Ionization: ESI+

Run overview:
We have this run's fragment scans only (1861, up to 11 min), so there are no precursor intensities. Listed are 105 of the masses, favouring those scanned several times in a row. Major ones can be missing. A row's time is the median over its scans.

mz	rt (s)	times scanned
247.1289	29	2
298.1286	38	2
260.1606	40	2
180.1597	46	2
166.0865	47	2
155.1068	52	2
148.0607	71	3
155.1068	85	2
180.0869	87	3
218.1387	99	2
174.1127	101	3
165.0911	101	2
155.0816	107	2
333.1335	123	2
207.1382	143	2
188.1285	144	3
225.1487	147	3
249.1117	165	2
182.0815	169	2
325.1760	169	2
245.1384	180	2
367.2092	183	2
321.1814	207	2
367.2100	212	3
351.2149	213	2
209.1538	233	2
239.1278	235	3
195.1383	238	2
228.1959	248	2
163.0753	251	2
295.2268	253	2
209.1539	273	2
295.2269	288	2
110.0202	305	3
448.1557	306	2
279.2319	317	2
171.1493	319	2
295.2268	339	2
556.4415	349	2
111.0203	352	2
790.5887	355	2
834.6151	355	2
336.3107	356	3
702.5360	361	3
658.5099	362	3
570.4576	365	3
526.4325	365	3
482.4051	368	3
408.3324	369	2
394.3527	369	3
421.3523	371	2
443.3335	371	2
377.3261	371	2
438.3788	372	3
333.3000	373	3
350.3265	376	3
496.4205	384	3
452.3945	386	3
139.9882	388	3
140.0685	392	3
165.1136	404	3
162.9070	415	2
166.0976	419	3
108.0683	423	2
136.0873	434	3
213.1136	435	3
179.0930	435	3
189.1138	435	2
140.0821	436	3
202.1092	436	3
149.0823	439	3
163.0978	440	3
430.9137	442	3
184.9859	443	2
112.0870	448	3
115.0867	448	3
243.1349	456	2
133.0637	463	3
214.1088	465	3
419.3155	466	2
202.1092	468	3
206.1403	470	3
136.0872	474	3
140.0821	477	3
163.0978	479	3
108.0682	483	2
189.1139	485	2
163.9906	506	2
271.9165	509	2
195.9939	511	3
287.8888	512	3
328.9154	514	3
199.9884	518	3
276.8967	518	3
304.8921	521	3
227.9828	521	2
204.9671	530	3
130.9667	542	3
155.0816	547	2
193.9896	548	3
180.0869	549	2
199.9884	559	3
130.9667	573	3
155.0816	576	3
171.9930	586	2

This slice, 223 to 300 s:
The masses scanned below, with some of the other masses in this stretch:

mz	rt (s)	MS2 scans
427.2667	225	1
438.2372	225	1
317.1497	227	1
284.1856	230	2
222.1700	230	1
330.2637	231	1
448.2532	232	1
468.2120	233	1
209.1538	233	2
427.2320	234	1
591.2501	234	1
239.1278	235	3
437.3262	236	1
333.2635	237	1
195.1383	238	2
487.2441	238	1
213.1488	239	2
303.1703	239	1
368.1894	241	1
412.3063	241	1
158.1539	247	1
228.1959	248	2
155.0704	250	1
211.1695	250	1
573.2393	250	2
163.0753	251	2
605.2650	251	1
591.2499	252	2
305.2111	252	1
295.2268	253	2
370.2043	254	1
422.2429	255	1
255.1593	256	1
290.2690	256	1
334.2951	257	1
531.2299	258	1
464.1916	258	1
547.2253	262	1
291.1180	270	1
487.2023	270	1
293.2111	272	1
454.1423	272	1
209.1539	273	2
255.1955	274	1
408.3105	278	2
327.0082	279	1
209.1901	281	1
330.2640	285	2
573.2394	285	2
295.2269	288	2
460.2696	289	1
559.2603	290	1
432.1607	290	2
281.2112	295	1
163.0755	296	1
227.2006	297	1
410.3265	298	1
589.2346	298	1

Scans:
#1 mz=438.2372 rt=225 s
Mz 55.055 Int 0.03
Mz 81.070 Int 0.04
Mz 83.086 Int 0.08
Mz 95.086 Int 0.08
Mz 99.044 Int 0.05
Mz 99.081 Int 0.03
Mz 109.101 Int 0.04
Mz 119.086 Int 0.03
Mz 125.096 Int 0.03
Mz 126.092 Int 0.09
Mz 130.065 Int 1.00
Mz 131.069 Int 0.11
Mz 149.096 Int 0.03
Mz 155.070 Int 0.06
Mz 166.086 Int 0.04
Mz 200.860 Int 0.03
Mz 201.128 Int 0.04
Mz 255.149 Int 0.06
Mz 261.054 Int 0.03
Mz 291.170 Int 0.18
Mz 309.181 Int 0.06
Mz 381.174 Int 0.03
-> Likely formula C25H31N3O4 ([M+H]+, ion C25H32N3O4+). (p = 0.72).
Peak assignments: 83.086: C6H11+; 95.086: C7H11+; 99.044: C5H7O2+; 126.092: C7H12NO+; 130.065: C9H8N+; 155.070: C8H11O3+; 166.086: C9H12NO2+; 255.149: C16H19N2O+; 291.170: C16H23N2O3+; 309.181: C16H25N2O4+

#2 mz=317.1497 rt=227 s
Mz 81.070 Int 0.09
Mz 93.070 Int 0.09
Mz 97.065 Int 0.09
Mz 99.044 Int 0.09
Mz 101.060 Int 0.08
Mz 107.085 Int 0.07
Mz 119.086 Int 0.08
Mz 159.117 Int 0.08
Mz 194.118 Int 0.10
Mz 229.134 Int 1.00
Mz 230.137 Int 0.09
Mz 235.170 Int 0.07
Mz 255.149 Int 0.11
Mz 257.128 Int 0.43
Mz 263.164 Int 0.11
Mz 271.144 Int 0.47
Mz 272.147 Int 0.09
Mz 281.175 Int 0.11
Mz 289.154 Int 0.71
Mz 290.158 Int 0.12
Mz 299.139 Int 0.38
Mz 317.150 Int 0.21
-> Likely formula C17H20N2O4 ([M+H]+, ion C17H21N2O4+). (p = 0.79).
Peak assignments: 81.070: C6H9+; 93.070: C7H9+; 97.065: C6H9O+; 99.044: C5H7O2+; 101.060: C5H9O2+; 107.085: C8H11+; 119.086: C9H11+; 159.117: C12H15+; 194.118: C11H16NO2+; 229.134: C14H17N2O+; 255.149: C16H19N2O+; 257.128: C15H17N2O2+; 271.144: C16H19N2O2+; 289.154: C16H21N2O3+; 299.139: C17H19N2O3+; 317.150: precursor
Candidates for C17H20N2O4 [M+H]+, with the chance of each: CCC1=C(C)C(=O)NC1=Cc1[nH]c(C=O)c(CCC(=O)O)c1C (in silico), p=0.11; CCC1=C(C)C(=Cc2[nH]c(C=O)c(CCC(=O)O)c2C)NC1=O (in silico), p=0.05; something else, p=0.84

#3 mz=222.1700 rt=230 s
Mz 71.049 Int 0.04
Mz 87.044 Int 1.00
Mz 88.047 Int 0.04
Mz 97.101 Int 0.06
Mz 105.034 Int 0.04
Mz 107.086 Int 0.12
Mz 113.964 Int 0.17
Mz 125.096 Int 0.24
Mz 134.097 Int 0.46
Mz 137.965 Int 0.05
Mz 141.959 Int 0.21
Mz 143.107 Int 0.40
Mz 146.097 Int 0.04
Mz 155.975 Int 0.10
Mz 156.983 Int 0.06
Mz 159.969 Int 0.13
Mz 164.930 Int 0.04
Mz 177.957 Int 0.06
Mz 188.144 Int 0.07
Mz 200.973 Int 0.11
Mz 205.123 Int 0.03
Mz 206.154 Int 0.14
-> Composition C10H24NO4+; not identified further. (p = 0.92).
Peak assignments: 71.049: C4H7O+; 87.044: C4H7O2+; 97.101: C7H13+; 107.086: C8H11+; 125.096: C8H13O+; 134.097: C9H12N+; 143.107: C8H15O2+

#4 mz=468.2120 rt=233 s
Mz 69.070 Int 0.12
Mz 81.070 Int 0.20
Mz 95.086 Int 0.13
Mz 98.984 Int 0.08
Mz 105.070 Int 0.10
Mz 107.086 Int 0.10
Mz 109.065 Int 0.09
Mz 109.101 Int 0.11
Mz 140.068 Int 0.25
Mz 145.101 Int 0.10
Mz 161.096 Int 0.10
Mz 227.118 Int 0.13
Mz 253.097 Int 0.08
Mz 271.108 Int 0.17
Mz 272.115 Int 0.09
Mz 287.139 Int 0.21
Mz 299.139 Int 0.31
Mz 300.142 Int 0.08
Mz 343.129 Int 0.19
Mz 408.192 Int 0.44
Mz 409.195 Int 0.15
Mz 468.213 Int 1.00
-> Likely formula C25H29N3O6 ([M+H]+, ion C25H30N3O6+). (p = 0.93). Likely class: Tetrapyrroles and derivatives.
Peak assignments: 69.070: C5H9+; 81.070: C6H9+; 95.086: C7H11+; 105.070: C8H9+; 107.086: C8H11+; 109.065: C7H9O+; 109.101: C8H13+; 145.101: C11H13+; 161.096: C11H13O+; 227.118: C14H15N2O+; 253.097: C15H13N2O2+; 271.108: C15H15N2O3+; 272.115: C15H16N2O3+•; 287.139: C16H19N2O3+; 299.139: C17H19N2O3+; 343.129: C18H19N2O5+; 408.192: C23H26N3O4+; 468.213: precursor

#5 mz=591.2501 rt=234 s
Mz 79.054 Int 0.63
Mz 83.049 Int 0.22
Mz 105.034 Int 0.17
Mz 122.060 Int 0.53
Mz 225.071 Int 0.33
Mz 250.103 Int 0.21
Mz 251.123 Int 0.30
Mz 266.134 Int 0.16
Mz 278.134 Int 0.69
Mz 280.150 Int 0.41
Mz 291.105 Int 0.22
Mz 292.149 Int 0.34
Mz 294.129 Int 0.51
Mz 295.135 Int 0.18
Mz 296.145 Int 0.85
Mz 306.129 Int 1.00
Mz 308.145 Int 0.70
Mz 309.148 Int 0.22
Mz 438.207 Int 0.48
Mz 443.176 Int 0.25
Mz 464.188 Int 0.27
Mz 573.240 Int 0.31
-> Likely formula C33H35FN2O7 ([M+H]+, ion C33H36FN2O7+). (p = 0.96).
Peak assignments: 79.054: C6H7+; 83.049: C5H7O+; 105.034: C7H5O+; 122.060: C7H8NO+; 250.103: C17H13FN+; 266.134: C18H17FN+; 278.134: C19H17FN+; 280.150: C19H19FN+; 292.149: C20H19FN+; 573.240: C33H34FN2O6+

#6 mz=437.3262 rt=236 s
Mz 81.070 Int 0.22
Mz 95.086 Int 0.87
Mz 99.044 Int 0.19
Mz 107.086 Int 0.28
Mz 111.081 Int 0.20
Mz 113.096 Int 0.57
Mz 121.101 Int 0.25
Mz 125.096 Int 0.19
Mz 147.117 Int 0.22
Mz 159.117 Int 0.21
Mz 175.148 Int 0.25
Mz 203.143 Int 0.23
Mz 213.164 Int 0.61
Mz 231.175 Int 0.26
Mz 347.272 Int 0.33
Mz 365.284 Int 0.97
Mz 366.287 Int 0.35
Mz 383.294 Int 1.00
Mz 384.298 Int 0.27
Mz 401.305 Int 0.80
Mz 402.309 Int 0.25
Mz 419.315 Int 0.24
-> Composition C26H45O5+; not identified further. (p = 1.00).
Peak assignments: 81.070: C6H9+; 95.086: C7H11+; 99.044: C5H7O2+; 107.086: C8H11+; 111.081: C7H11O+; 113.096: C7H13O+; 121.101: C9H13+; 125.096: C8H13O+; 147.117: C11H15+; 159.117: C12H15+; 175.148: C13H19+; 203.143: C14H19O+; 213.164: C16H21+; 231.175: C16H23O+; 347.272: C26H35+; 365.284: C26H37O+; 383.294: C26H39O2+; 401.305: C26H41O3+; 419.315: C26H43O4+

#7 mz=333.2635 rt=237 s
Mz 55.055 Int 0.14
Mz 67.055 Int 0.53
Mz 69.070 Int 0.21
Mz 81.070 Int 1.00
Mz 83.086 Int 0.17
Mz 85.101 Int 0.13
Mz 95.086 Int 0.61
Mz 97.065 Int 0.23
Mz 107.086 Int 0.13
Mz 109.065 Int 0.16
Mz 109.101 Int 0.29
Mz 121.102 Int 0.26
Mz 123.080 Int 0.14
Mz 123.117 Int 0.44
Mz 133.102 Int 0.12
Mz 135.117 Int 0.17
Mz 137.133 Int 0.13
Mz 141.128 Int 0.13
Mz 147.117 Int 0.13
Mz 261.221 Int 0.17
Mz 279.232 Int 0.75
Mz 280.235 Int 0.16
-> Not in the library, but it fragments like FA 18:1;O2 offset by +18.0106 = +H2O. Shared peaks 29, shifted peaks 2. That gives C18H37O5+. Probably water added: a hydrated form, or a less dehydrated ion of the same compound; the site is not known. The formula is firmer than the structure.
Peak assignments: 55.055: C4H7+; 67.055: C5H7+; 69.070: C5H9+; 81.070: C6H9+; 83.086: C6H11+; 85.101: C6H13+; 95.086: C7H11+; 97.065: C6H9O+; 107.086: C8H11+; 109.065: C7H9O+; 109.101: C8H13+; 121.102: C9H13+; 123.117: C9H15+; 133.102: C10H13+; 135.117: C10H15+; 137.133: C10H17+; 141.128: C9H17O+; 147.117: C11H15+; 261.221: C18H29O+; 279.232: C18H31O2+

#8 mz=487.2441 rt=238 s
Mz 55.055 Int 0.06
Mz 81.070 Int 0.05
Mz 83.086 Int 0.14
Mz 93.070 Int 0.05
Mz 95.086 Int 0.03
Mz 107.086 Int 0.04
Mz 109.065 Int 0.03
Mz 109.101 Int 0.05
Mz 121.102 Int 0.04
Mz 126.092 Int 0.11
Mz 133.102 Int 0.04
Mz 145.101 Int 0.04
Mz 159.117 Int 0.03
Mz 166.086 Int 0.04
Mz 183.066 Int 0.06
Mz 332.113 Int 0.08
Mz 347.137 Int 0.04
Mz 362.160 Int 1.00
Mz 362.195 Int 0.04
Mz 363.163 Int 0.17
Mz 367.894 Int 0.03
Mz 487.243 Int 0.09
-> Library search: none. Tentative formulas, best first: C26H35N2O7+ 0.63. Under C26H35N2O7+: assigned product ions: 362.160 C19H24NO6+, 332.113 C17H18NO6+, 183.066 C9H11O4+, 145.101 C11H13+, 126.092 C7H12NO+, 109.101 C8H13+, 107.086 C8H11+, 93.070 C7H9+, 83.086 C6H11+, 81.070 C6H9+, 55.055 C4H7+.

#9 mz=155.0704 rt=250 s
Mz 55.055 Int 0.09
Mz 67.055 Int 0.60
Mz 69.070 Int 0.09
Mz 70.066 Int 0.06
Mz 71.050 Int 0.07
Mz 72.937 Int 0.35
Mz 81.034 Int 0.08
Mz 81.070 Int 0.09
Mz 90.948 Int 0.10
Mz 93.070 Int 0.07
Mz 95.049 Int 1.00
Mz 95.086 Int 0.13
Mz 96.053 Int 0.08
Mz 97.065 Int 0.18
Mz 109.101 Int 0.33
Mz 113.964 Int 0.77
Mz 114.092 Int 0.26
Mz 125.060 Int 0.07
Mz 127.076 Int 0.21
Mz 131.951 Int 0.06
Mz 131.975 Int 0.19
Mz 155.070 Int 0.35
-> Likely formula C8H10O3 ([M+H]+, ion C8H11O3+). (p = 0.71).
Peak assignments: 55.055: C4H7+; 67.055: C5H7+; 69.070: C5H9+; 71.050: C4H7O+; 81.034: C5H5O+; 81.070: C6H9+; 93.070: C7H9+; 95.049: C6H7O+; 97.065: C6H9O+; 125.060: C7H9O2+; 127.076: C7H11O2+; 155.070: precursor

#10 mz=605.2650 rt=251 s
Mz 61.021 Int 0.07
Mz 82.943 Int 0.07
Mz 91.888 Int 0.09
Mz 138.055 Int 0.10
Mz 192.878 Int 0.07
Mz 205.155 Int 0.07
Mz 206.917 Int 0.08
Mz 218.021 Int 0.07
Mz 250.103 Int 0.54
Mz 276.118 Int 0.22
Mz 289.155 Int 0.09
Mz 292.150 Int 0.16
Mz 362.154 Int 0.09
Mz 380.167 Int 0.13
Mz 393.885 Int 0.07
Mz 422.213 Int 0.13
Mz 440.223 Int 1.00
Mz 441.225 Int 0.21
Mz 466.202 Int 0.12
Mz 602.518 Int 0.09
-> Tentatively COc1cc(O)ccc1NC(=O)c1c(-c2ccccc2)c(-c2ccc(F)cc2)n(CCC(O)CC(O)CC(=O)O)c1C(C)C or a related isomer (C34H37FN2O7, [M+H]+). (p = 0.52).
Peak assignments: 205.155: C9H21N2O3+; 250.103: C17H13FN+; 276.118: C19H15FN+; 289.155: C16H21N2O3+; 292.150: C20H19FN+; 362.154: C26H20NO+; 380.167: C23H23FNO3+
Candidates for C34H37FN2O7 [M+H]+, with the chance of each: COc1cc(O)ccc1NC(=O)c1c(-c2ccccc2)c(-c2ccc(F)cc2)n(CCC(O)CC(O)CC(=O)O)c1C(C)C, p=0.17; COc1ccc(NC(=O)c2c(-c3ccccc3)c(-c3ccc(F)cc3)n(CCC(O)CC(O)CC(=O)O)c2C(C)C)c(O)c1 (in silico), p=0.04; CC(C)c1c(C(=O)Nc2ccc(CO)c(O)c2)c(-c2ccccc2)c(-c2ccc(F)cc2)n1CCC(O)CC(O)CC(=O)O (in silico), p=0.03; something else, p=0.76

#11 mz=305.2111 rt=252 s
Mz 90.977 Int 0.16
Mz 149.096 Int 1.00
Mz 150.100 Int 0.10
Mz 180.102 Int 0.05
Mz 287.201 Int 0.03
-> Likely formula C19H28O3 ([M+H]+, ion C19H29O3+). (p = 0.95).
Peak assignments: 149.096: C10H13O+
Candidates for C19H28O3 [M+H]+, with the chance of each: Cc1cc(C)c2c(c1C)OC(C)(CCCC(C)C(=O)O)CC2 (in silico), p=0.15; something else, p=0.85

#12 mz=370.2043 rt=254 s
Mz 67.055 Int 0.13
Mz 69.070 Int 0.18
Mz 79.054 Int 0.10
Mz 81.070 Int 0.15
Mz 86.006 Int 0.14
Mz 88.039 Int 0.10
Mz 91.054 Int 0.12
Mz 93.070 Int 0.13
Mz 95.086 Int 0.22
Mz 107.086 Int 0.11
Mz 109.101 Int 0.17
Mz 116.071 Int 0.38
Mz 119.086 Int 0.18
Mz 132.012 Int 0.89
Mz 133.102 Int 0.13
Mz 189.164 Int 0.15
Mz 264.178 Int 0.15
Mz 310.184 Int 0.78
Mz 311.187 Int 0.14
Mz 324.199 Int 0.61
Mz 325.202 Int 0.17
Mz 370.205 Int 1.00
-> Likely formula C19H31NO4S ([M+H]+, ion C19H32NO4S+). (p = 0.86).
Peak assignments: 67.055: C5H7+; 69.070: C5H9+; 79.054: C6H7+; 81.070: C6H9+; 86.006: C3H4NS+; 88.039: C3H6NO2+; 91.054: C7H7+; 93.070: C7H9+; 95.086: C7H11+; 107.086: C8H11+; 109.101: C8H13+; 116.071: C5H10NO2+; 119.086: C9H11+; 132.012: C4H6NO2S+; 133.102: C10H13+; 189.164: C14H21+; 264.178: C16H26NS+; 310.184: C17H28NO2S+; 324.199: C18H30NO2S+; 370.205: precursor

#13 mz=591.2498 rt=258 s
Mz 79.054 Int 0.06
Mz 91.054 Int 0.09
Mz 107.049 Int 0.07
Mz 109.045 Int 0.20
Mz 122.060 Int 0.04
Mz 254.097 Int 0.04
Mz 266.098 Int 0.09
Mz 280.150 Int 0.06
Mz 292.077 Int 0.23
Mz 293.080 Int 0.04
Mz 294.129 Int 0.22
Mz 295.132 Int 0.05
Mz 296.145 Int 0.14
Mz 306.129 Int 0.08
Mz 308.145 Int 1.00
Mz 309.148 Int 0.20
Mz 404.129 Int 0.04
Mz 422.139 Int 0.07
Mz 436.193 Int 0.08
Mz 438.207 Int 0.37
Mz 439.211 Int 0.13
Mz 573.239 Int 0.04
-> Likely formula C33H35FN2O7 ([M+H]+, ion C33H36FN2O7+). (p = 0.96).
Peak assignments: 79.054: C6H7+; 91.054: C7H7+; 107.049: C7H7O+; 109.045: C7H6F+; 280.150: C19H19FN+; 404.129: C24H19FNO4+; 422.139: C24H21FNO5+; 573.239: C33H34FN2O6+

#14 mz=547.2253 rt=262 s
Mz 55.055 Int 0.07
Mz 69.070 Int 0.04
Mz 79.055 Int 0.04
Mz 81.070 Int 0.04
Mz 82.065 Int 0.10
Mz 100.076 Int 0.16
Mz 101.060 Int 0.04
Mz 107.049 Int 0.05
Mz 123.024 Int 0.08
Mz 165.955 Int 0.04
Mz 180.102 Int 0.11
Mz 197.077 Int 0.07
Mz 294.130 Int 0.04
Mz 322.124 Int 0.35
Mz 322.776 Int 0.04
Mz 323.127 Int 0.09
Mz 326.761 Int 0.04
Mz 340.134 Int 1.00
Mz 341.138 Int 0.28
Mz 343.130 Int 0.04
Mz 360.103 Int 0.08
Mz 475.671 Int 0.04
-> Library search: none. No formula scored well. Small ions: 107.049 C7H7O+, 100.076 C5H10NO+, 82.065 C5H8N+, 55.055 C4H7+.

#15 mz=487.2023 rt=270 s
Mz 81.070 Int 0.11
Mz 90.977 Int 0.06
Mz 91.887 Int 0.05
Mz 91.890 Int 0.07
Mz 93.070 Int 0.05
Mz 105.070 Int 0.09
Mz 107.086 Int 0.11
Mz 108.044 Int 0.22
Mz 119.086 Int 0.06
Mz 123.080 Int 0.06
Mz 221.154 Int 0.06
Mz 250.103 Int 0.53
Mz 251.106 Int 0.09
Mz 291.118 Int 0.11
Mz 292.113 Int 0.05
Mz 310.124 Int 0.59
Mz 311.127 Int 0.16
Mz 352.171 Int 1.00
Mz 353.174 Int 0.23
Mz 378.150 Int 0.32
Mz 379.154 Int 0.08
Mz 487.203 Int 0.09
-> Likely formula C29H27FN2O4 ([M+H]+, ion C29H28FN2O4+). (p = 0.93).
Peak assignments: 81.070: C6H9+; 93.070: C7H9+; 105.070: C8H9+; 107.086: C8H11+; 108.044: C6H6NO+; 123.080: C8H11O+; 250.103: C17H13FN+; 487.203: precursor
Candidates for C29H27FN2O4 [M+H]+, with the chance of each: CC(C)c1c(C(=O)Nc2ccc(O)cc2)c(-c2ccccc2)c(-c2ccc(F)cc2)n1CCC(=O)O (in silico), p=0.22; something else, p=0.78

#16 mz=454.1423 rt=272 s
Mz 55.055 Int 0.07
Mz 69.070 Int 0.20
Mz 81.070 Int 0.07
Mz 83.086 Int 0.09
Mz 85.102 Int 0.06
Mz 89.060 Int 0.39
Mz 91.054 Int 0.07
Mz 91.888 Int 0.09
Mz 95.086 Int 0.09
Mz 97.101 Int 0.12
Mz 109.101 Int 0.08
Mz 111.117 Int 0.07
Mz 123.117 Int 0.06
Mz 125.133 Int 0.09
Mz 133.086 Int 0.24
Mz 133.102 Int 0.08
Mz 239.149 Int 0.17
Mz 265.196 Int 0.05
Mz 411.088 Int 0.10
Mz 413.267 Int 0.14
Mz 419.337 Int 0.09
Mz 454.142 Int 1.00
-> Likely formula C26H22FNO4 ([M+Na]+, ion C26H22FNNaO4+). Another ion of the same compound would help confirm this. (p = 0.72).
Peak assignments: 55.055: C4H7+; 69.070: C5H9+; 81.070: C6H9+; 83.086: C6H11+; 85.102: C6H13+; 91.054: C7H7+; 95.086: C7H11+; 97.101: C7H13+; 109.101: C8H13+; 111.117: C8H15+; 123.117: C9H15+; 411.088: C23H15FNNaO4+•; 454.142: precursor

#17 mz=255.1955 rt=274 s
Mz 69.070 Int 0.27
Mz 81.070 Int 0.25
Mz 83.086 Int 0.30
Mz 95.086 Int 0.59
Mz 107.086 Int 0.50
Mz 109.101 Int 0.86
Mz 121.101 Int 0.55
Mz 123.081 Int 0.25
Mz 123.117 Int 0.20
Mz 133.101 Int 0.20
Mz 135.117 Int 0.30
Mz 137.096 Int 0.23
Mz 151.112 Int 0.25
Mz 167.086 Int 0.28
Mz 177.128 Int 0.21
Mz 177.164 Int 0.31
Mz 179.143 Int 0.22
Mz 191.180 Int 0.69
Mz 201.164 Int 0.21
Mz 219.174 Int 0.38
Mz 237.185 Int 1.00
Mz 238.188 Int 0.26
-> Composition C15H27O3+; not identified further. (p = 1.00).
Peak assignments: 69.070: C5H9+; 81.070: C6H9+; 83.086: C6H11+; 95.086: C7H11+; 107.086: C8H11+; 109.101: C8H13+; 121.101: C9H13+; 123.081: C8H11O+; 123.117: C9H15+; 133.101: C10H13+; 135.117: C10H15+; 137.096: C9H13O+; 151.112: C10H15O+; 177.128: C12H17O+; 177.164: C13H21+; 179.143: C12H19O+; 191.180: C14H23+; 201.164: C15H21+; 219.174: C15H23O+; 237.185: C15H25O2+

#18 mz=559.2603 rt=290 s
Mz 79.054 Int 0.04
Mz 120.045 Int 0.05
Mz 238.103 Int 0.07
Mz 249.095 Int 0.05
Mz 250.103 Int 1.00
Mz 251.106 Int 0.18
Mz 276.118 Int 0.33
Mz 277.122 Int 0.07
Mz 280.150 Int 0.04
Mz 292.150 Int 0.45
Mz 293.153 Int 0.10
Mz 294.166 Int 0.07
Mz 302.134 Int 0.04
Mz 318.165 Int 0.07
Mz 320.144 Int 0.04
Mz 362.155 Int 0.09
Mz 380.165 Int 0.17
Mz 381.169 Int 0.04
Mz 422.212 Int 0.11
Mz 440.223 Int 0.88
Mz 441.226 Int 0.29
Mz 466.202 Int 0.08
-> Likely formula C33H35FN2O5 ([M+H]+, ion C33H36FN2O5+). (p = 1.00).
Peak assignments: 79.054: C6H7+; 120.045: C7H6NO+; 238.103: C16H13FN+; 250.103: C17H13FN+; 276.118: C19H15FN+; 292.150: C20H19FN+; 294.166: C20H21FN+; 302.134: C21H17FN+; 318.165: C22H21FN+

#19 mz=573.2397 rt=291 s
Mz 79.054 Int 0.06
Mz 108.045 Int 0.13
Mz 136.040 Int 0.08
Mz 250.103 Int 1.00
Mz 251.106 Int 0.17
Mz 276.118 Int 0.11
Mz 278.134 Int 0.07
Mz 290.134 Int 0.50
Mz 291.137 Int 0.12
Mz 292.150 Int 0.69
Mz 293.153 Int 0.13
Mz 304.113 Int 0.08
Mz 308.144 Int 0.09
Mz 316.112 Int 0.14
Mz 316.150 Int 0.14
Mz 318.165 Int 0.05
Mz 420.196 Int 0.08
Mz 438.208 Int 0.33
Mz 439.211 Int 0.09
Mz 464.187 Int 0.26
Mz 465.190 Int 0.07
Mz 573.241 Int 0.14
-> Likely formula C33H33FN2O6 ([M+H]+, ion C33H34FN2O6+). (p = 0.98).
Peak assignments: 79.054: C6H7+; 108.045: C6H6NO+; 136.040: C7H6NO2+; 250.103: C17H13FN+; 276.118: C19H15FN+; 278.134: C19H17FN+; 290.134: C20H17FN+; 292.150: C20H19FN+; 316.150: C22H19FN+; 318.165: C22H21FN+; 573.241: precursor

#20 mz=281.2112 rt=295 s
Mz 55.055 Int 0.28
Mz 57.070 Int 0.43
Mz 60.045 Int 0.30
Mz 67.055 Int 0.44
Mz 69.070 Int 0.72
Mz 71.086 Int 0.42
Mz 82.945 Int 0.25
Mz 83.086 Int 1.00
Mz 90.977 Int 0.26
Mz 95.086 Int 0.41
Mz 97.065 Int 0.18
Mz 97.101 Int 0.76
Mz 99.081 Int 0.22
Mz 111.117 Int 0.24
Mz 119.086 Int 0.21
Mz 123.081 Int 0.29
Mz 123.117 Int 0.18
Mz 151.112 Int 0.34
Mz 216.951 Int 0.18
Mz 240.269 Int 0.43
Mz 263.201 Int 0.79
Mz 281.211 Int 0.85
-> Composition C17H29O3+; not identified further. (p = 1.00).
Peak assignments: 55.055: C4H7+; 57.070: C4H9+; 67.055: C5H7+; 69.070: C5H9+; 71.086: C5H11+; 83.086: C6H11+; 95.086: C7H11+; 97.065: C6H9O+; 97.101: C7H13+; 99.081: C6H11O+; 111.117: C8H15+; 119.086: C9H11+; 123.081: C8H11O+; 123.117: C9H15+; 151.112: C10H15O+; 263.201: C17H27O2+; 281.211: precursor

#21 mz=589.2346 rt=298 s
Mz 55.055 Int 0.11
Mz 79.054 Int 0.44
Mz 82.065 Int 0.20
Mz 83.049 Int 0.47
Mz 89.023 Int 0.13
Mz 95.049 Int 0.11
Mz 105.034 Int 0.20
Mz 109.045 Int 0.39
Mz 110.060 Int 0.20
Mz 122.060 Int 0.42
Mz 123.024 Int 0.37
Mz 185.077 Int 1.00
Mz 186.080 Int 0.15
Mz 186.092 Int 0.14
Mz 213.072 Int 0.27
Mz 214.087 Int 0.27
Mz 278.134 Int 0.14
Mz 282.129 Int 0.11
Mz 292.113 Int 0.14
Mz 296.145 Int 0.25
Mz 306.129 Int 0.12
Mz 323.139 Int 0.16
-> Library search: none. No formula scored well. Small ions: 122.060 C7H8NO+, 110.060 C6H8NO+, 95.049 C6H7O+, 89.023 C3H5O3+, 83.049 C5H7O+, 82.065 C5H8N+, 79.054 C6H7+, 55.055 C4H7+.

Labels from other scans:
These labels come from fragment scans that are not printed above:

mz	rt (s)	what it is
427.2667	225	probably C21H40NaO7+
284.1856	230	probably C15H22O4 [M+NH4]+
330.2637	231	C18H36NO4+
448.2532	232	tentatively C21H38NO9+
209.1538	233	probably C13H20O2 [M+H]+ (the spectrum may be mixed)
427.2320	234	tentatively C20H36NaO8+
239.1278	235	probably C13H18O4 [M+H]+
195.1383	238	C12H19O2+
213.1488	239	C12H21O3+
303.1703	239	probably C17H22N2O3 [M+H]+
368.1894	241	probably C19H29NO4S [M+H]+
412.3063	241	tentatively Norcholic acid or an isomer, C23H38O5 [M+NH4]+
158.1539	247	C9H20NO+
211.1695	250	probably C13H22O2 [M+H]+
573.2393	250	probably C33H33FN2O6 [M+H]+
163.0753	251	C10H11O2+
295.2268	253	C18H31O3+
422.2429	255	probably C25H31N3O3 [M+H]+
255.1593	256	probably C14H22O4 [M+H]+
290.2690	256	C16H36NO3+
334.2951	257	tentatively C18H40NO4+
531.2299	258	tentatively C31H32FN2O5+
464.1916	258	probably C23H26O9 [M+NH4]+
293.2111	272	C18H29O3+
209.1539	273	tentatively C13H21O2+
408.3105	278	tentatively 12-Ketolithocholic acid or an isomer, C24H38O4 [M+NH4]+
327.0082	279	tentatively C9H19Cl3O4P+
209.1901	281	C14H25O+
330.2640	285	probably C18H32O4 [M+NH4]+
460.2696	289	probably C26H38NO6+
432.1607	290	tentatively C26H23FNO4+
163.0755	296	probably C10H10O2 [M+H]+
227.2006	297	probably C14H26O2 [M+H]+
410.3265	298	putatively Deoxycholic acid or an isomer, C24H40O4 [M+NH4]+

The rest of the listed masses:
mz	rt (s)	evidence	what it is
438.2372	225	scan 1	probably C25H31N3O4 [M+H]+
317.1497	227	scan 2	probably C17H20N2O4 [M+H]+
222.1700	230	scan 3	C10H24NO4+
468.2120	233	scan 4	probably C25H29N3O6 [M+H]+
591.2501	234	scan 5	probably C33H35FN2O7 [M+H]+
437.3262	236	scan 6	C26H45O5+
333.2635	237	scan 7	C18H37O5+
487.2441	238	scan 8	no label
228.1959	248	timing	probably [M+NH4]+ of the molecule that gives 211.1695 (C13H22O2)
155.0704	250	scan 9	probably C8H10O3 [M+H]+
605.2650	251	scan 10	tentatively COc1cc(O)ccc1NC(=O)c1c(-c2ccccc2)c(-c2ccc(F)cc2)n(CCC(O)CC(O)CC(=O)O)c1C(C)C or an isomer, C34H37FN2O7 [M+H]+
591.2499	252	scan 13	probably C33H35FN2O7 [M+H]+
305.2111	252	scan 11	probably C19H28O3 [M+H]+
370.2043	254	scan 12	probably C19H31NO4S [M+H]+
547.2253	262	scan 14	no label
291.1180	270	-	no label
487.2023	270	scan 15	probably C29H27FN2O4 [M+H]+
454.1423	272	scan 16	probably C26H22FNO4 [M+Na]+
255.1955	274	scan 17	C15H27O3+
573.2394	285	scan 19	probably C33H33FN2O6 [M+H]+
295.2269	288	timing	probably [M+H-H2O]+ of the molecule that gives 330.2640 (C18H32O4)
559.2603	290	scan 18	probably C33H35FN2O5 [M+H]+
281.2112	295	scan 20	C17H29O3+
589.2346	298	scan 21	no label

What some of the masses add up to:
- At 250 s, 2 masses probably come from one molecule, C13H22O2: 211.1695 [M+H]+ and 228.1959 [M+NH4]+.
- At 285 s, 2 masses probably come from one molecule, C18H32O4: 330.2640 [M+NH4]+ and 295.2269 [M+H-H2O]+.